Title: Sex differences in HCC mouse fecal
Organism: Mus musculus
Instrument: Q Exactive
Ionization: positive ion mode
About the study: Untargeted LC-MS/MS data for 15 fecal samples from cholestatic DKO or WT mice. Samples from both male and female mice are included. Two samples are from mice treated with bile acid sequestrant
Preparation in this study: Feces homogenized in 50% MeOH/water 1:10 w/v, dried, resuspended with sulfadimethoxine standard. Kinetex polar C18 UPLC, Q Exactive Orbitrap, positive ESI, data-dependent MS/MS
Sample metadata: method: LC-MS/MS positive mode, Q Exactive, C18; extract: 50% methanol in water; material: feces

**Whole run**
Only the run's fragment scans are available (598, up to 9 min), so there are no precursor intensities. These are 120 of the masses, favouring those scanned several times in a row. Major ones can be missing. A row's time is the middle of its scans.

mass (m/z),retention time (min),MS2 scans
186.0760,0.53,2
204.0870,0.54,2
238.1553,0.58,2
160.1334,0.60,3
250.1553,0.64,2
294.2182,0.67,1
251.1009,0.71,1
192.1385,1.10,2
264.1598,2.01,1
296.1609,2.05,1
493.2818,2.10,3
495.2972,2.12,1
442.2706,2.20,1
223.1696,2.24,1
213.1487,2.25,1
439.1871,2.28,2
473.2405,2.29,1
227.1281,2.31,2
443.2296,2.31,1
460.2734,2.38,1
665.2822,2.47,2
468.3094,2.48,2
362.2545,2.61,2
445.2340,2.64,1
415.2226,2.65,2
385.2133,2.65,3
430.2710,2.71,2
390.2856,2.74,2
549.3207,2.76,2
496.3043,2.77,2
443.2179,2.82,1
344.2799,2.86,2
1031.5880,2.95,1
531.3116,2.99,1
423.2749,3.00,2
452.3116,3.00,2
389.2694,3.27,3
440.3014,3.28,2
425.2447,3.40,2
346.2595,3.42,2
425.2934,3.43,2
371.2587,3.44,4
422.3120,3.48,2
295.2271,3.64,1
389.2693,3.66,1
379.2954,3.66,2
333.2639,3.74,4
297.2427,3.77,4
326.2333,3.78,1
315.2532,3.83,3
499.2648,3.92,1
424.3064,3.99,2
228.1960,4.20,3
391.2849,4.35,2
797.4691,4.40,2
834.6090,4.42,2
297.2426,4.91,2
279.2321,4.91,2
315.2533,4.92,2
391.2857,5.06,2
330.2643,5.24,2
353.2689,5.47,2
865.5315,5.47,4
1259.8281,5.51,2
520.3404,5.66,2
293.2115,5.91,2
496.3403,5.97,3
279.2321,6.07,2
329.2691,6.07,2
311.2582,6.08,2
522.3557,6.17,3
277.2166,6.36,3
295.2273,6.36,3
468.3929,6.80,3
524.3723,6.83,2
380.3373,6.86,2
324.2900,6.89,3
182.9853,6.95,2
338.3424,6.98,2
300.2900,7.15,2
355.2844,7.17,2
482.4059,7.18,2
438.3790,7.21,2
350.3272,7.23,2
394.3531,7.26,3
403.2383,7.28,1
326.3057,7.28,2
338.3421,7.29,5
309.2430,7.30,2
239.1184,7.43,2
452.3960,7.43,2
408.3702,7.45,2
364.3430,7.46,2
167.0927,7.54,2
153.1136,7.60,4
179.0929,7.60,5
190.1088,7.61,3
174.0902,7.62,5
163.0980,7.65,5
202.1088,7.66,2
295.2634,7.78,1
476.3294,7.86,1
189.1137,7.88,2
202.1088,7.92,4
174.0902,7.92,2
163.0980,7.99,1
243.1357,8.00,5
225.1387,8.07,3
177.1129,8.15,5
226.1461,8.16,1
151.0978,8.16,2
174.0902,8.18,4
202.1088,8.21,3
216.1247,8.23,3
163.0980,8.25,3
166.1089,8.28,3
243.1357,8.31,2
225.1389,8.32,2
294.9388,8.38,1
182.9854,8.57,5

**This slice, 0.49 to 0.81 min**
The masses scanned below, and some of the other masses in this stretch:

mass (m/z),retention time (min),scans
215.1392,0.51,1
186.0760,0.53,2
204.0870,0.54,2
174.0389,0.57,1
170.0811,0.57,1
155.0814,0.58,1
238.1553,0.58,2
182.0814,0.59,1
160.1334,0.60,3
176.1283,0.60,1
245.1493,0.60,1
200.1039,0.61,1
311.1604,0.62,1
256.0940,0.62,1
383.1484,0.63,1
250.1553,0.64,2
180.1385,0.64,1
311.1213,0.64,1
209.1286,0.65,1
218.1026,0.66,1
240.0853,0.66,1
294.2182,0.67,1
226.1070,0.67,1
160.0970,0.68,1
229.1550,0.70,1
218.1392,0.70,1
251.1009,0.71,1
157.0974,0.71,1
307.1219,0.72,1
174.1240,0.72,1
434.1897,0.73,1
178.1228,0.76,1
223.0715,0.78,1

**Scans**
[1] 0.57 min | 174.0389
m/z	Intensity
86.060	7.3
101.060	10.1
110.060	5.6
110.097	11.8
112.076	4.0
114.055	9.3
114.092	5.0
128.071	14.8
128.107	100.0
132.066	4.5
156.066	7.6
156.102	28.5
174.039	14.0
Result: By mass alone: 114.055 C5H8NO2+, 86.060 C4H8NO+. Formula: undetermined. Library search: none.

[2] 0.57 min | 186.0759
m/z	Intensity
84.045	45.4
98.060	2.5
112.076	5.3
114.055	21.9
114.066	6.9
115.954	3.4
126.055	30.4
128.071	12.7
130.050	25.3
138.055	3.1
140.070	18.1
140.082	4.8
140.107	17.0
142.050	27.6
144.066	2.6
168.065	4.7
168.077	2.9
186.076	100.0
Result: Peaks explained: 142.050 C6H8NO3+, 130.050 C5H8NO3+, 126.055 C6H8NO2+, 84.045 C4H6NO+. The ion is C8H12NO4+. Estimated probability 1.00.

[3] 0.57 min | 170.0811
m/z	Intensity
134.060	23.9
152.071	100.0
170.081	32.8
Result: Fragment formulas: 152.071 C8H10NO2+, 134.060 C8H8NO+. [M+H]+ of C8H11NO3: pyridoxine, Cc1ncc(CO)c(CO)c1O. Estimated probability 0.91.
Structure candidates for C8H11NO3 [M+H]+, most likely first: pyridoxine, Cc1ncc(CO)c(CO)c1O: 0.91; other: 0.09

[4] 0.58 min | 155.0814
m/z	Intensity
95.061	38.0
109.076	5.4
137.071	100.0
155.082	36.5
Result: Likely formula C7H10N2O2 ([M+H]+, ion C7H11N2O2+). Estimated probability 1.00.

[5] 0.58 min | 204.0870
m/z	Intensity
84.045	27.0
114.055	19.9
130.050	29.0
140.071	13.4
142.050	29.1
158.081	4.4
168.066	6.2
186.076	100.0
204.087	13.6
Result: Assigned ions: 186.076 C8H12NO4+, 142.050 C6H8NO3+, 130.050 C5H8NO3+. The ion is C8H14NO5+. Estimated probability 1.00.

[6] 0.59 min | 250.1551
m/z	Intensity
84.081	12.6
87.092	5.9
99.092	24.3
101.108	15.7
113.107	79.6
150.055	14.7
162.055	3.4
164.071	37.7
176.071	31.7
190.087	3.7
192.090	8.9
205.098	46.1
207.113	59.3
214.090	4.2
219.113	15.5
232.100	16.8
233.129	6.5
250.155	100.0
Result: Fragments: 207.113 C11H15N2O2+, 113.107 C6H13N2+. Likely formula C13H19N3O2 ([M+H]+, ion C13H20N3O2+). Estimated probability 0.90. Class: Diazinanes.

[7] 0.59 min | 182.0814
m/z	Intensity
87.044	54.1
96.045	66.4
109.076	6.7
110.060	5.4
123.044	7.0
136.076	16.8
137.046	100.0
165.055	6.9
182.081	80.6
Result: Neutral losses: CH2O2 to 136.076. Fragments: 136.076 C8H10NO+, 96.045 C5H6NO+, 87.044 C4H7O2+. The ion is C9H12NO3+. Estimated probability 1.00.

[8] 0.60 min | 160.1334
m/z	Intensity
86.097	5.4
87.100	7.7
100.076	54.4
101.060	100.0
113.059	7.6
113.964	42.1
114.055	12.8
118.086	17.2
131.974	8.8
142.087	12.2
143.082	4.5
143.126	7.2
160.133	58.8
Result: Assigned ions: 118.086 C5H12NO2+, 101.060 C5H9O2+, 100.076 C5H10NO+. The ion is C8H18NO2+. Estimated probability 1.00.

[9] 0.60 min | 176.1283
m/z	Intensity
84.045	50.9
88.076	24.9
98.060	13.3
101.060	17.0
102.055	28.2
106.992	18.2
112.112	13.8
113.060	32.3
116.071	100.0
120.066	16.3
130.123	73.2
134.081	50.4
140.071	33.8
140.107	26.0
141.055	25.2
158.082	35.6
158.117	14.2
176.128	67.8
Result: Fragments: 130.123 C7H16NO+, 116.071 C5H10NO2+, 84.045 C4H6NO+. Likely formula C8H17NO3 ([M+H]+, ion C8H18NO3+). Estimated probability 0.95.
Structure candidates for C8H17NO3 [M+H]+, most likely first: 2-(1-hydroxypropan-2-ylamino)-3-methylbutanoic acid, CC(CO)NC(C(=O)O)C(C)C: 0.31; 2-(2-hydroxypropylamino)pentanoic acid, CCCC(NCC(C)O)C(=O)O: 0.03; other: 0.66

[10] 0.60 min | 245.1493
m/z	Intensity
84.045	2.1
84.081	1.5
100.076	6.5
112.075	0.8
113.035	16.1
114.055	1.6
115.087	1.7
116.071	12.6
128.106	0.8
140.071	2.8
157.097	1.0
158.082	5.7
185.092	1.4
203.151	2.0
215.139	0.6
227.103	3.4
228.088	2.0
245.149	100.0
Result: By mass alone: 158.082 C7H12NO3+, 140.071 C7H10NO2+, 116.071 C5H10NO2+, 113.035 C4H5N2O2+, 100.076 C5H10NO+. Candidate ion formulas, none certain: C11H21N2O4+, score 0.22. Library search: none.

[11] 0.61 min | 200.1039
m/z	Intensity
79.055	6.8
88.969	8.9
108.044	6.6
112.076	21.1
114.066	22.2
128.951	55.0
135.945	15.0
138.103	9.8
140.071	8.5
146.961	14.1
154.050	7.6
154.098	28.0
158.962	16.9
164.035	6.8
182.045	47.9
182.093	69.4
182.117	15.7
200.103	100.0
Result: Neutral losses: H2O to 182.093, CH2O2 to 154.098. Peaks explained: 182.093 C8H12N3O2+, 154.098 C7H12N3O+. Likely formula C8H13N3O3 ([M+H]+, ion C8H14N3O3+).

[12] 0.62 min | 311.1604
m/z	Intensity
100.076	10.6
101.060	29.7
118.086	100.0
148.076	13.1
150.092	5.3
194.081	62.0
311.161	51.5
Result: Fragment formulas: 194.081 C10H12NO3+, 118.086 C5H12NO2+. Best formula C15H22N2O5 as [M+H]+; not identified further.

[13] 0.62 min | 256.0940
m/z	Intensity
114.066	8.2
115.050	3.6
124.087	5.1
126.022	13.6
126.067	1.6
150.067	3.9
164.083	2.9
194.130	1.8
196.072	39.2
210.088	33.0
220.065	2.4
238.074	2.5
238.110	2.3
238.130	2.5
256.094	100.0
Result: Fragments: 210.088 C9H12N3O3+, 196.072 C8H10N3O3+. Likely formula C10H13N3O5 ([M+H]+, ion C10H14N3O5+). Estimated probability 0.93.

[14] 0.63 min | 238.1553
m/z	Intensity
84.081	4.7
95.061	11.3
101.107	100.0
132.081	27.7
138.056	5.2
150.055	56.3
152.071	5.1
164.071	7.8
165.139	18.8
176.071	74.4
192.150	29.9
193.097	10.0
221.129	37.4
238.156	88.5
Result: Peaks explained: 150.055 C8H8NO2+, 101.107 C5H13N2+. Likely formula C12H19N3O2 ([M+H]+, ion C12H20N3O2+). Estimated probability 0.94. Class: Benzene and substituted derivatives.

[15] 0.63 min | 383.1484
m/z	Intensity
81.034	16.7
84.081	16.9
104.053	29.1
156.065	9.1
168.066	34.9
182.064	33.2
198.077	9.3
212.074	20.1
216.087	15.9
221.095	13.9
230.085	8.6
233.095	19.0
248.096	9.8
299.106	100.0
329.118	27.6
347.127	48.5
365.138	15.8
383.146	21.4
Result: Assigned product ions: 347.127 C14H23N2O6S+, 329.118 C14H21N2O5S+, 299.106 C13H19N2O4S+, 182.064 C9H12NOS+, 168.066 C8H10NO3+, 104.053 C4H10NS+. Likely formula C14H26N2O8S ([M+H]+, ion C14H27N2O8S+). Estimated probability 0.95.
Structure candidates for C14H26N2O8S [M+H]+, most likely first: CSCCC(NCC(=O)C(O)C(O)C(O)CO)C(=O)NC(C)C(=O)O (in silico): 0.09; CSCCC(NC(=O)C(C)NCC(=O)C(O)C(O)C(O)CO)C(=O)O (in silico): 0.03; other: 0.88

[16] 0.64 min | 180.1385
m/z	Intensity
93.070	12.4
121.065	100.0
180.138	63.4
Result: Assigned product ions: 121.065 C8H9O+, 93.070 C7H9+. The ion is C11H18NO+. Estimated probability 1.00.

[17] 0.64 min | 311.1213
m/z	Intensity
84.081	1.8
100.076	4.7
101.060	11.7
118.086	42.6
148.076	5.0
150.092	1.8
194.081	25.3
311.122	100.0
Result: By mass alone: 118.086 C5H12NO2+, 101.060 C5H9O2+, 100.076 C5H10NO+. Candidate ion formulas, none certain: C12H20N2NaO6+, score 0.21. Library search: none.

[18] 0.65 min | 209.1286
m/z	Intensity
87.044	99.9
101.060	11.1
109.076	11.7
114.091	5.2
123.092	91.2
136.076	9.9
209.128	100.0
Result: Assigned product ions: 136.076 C8H10NO+, 123.092 C7H11N2+, 114.091 C6H12NO+, 109.076 C6H9N2+, 101.060 C5H9O2+, 87.044 C4H7O2+. The ion is C11H17N2O2+. Estimated probability 0.99.

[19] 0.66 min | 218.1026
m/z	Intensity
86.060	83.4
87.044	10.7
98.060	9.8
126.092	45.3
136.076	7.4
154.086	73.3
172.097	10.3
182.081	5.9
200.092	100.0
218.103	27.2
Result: Fragments: 200.092 C9H14NO4+, 172.097 C8H14NO3+, 154.086 C8H12NO2+, 126.092 C7H12NO+, 87.044 C4H7O2+, 86.060 C4H8NO+. Likely formula C9H15NO5 ([M+H]+, ion C9H16NO5+). Estimated probability 0.86.

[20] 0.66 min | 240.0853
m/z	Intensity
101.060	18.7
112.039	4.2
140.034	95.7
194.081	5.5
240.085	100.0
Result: Elutes with scan 19, and together they fit one molecule, C9H15NO5, as [M+H]+ there and [M+Na]+ here. So this ion is probably C9H15NNaO5+.

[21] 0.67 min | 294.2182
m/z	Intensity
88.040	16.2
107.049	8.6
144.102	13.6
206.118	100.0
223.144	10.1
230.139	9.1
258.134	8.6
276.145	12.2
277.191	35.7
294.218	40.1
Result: Peaks explained: 277.191 C16H25N2O2+, 206.118 C12H16NO2+, 144.102 C7H14NO2+, 88.040 C3H6NO2+. Ion formula probably C16H28N3O2+. Estimated probability 0.64.
Structure candidates for C16H27N3O2 [M+H]+, most likely first: NCCCCNCCCNC(=O)CCc1ccc(O)cc1 (in silico): 0.15; other: 0.85

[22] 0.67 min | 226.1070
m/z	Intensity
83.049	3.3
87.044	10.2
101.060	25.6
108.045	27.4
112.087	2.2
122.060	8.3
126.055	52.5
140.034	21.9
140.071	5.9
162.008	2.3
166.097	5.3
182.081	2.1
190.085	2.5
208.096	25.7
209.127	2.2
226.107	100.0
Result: Likely formula C11H15NO4 ([M+H]+, ion C11H16NO4+). Estimated probability 0.81.

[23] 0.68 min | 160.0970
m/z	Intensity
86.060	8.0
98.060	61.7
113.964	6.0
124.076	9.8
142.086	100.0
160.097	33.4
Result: Fragments: 142.086 C7H12NO2+, 98.060 C5H8NO+. Likely formula C7H13NO3 ([M+H]+, ion C7H14NO3+). Estimated probability 0.99.
Structure candidates for C7H13NO3 [M+H]+, most likely first: 1-(2,3-dihydroxypropyl)pyrrolidin-2-one, O=C1CCCN1CC(O)CO (in silico): 0.17; other: 0.83

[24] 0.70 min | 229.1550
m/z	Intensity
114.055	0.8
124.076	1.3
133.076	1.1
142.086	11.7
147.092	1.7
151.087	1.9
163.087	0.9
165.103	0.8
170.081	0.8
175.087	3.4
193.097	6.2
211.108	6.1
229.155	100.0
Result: Assigned ions: 151.087 C8H11N2O+, 147.092 C9H11N2+, 142.086 C7H12NO2+, 124.076 C7H10NO+. The ion is C11H21N2O3+. Estimated probability 0.94.

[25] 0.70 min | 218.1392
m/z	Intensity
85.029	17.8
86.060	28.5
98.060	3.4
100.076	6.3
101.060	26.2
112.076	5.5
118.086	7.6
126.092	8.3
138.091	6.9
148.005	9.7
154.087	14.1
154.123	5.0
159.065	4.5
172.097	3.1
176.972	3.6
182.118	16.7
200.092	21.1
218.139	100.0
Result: Fragment formulas: 101.060 C5H9O2+, 86.060 C4H8NO+. The ion is C10H20NO4+. Estimated probability 1.00.

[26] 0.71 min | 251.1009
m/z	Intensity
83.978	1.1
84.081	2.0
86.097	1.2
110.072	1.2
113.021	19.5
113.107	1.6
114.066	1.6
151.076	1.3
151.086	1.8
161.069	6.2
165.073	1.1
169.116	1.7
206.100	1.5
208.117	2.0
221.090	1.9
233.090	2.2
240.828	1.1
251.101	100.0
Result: Neutral losses: H2O to 233.090. By mass alone: 151.086 C8H11N2O+, 151.076 C9H11O2+, 113.107 C6H13N2+, 86.097 C5H12N+, 84.081 C5H10N+. Formula: undetermined. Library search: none.

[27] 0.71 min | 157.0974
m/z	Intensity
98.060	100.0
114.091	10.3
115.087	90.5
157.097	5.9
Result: The ion is C7H13N2O2+. Estimated probability 1.00.

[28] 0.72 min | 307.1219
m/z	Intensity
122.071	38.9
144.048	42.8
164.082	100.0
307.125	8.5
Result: Fragments: 164.082 C8H10N3O+, 144.048 C6H10NOS+, 122.071 C6H8N3+. Likely formula C14H19N4O2S ([M]+, ion C14H19N4O2S+). Estimated probability 0.99. Class: Diazines.
Structure candidates for C14H19N4O2S [M]+, most likely first: CC(=O)Nc1nc(C)ncc1C[n+]1csc(CCO)c1C (in silico): 0.20; CC(=O)OCCc1sc[n+](Cc2cnc(C)nc2N)c1C: 0.09; CC(=O)Nc1ccc(C[n+]2csc(CCO)c2C)c(N)n1: 0.03; other: 0.68

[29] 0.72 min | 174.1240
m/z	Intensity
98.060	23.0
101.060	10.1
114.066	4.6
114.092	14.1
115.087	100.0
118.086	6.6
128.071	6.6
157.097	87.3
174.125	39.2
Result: Likely formula C7H15N3O2 ([M+H]+, ion C7H16N3O2+). Estimated probability 0.81.
Structure candidates for C7H15N3O2 [M+H]+, most likely first: N-[4-(carbamoylamino)butyl]acetamide, CC(=O)NCCCCNC(N)=O (in silico): 0.20; other: 0.80

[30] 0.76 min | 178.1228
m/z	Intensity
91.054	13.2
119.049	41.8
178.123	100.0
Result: Fragments: 119.049 C8H7O+, 91.054 C7H7+. The ion is C11H16NO+. Estimated probability 1.00.
Structure candidates for C11H16NO [M]+, most likely first: [(E)-2-(4-hydroxyphenyl)ethenyl]-trimethylazanium, C[N+](C)(C)C=Cc1ccc(O)cc1: 0.12; trimethyl(phenacyl)azanium, C[N+](C)(C)CC(=O)c1ccccc1: 0.10; trimethyl-(4-methylbenzoyl)azanium, Cc1ccc(C(=O)[N+](C)(C)C)cc1: 0.06; (2-formylphenyl)methyl-trimethylazanium, C[N+](C)(C)Cc1ccccc1C=O: 0.05; other: 0.67

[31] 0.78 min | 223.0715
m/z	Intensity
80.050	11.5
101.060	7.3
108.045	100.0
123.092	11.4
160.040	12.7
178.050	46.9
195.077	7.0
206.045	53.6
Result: Peaks explained: 206.045 C10H8NO4+, 178.050 C9H8NO3+, 160.040 C9H6NO2+, 108.045 C6H6NO+. Ion formula probably C10H11N2O4+. Estimated probability 0.64.

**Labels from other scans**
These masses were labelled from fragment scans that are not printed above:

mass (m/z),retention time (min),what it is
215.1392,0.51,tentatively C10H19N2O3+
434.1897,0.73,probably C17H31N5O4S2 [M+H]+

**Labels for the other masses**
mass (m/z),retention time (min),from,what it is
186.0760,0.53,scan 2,C8H12NO4+
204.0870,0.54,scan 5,C8H14NO5+
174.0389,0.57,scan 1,no label
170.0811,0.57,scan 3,"pyridoxine, C8H11NO3 [M+H]+"
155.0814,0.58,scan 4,probably C7H10N2O2 [M+H]+
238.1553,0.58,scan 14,probably C12H19N3O2 [M+H]+
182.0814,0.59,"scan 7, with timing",probably [M+H-2H2O]+ of the molecule that gives 218.1026 (C9H15NO5)
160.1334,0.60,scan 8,C8H18NO2+
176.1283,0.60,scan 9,probably C8H17NO3 [M+H]+
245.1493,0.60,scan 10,no label
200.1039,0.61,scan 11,probably C8H13N3O3 [M+H]+
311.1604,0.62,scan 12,probably C15H22N2O5 [M+H]+
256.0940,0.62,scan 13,probably C10H13N3O5 [M+H]+
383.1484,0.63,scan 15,probably C14H26N2O8S [M+H]+
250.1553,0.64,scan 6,probably C13H19N3O2 [M+H]+
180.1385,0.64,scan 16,C11H18NO+
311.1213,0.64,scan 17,no label
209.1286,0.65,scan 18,C11H17N2O2+
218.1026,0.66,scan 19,probably C9H15NO5 [M+H]+
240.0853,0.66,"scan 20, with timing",probably [M+Na]+ of the molecule that gives 218.1026 (C9H15NO5)
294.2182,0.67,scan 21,tentatively C16H28N3O2+
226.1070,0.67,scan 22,probably C11H15NO4 [M+H]+
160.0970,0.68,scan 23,probably C7H13NO3 [M+H]+
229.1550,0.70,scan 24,C11H21N2O3+
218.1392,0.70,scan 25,C10H20NO4+
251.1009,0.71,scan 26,no label
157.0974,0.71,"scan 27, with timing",probably [M+H-NH3]+ of the molecule that gives 174.1240 (C7H15N3O2)
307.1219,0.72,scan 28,probably C14H19N4O2S [M]+
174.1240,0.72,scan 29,probably C7H15N3O2 [M+H]+
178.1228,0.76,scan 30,C11H16NO+
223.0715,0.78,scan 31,tentatively C10H11N2O4+

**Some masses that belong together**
- At 0.66 min, 3 masses probably come from one molecule, C9H15NO5: 218.1026 [M+H]+, 240.0853 [M+Na]+ and 182.0814 [M+H-2H2O]+.
- At 0.72 min, 2 masses probably come from one molecule, C7H15N3O2: 174.1240 [M+H]+ and 157.0974 [M+H-NH3]+.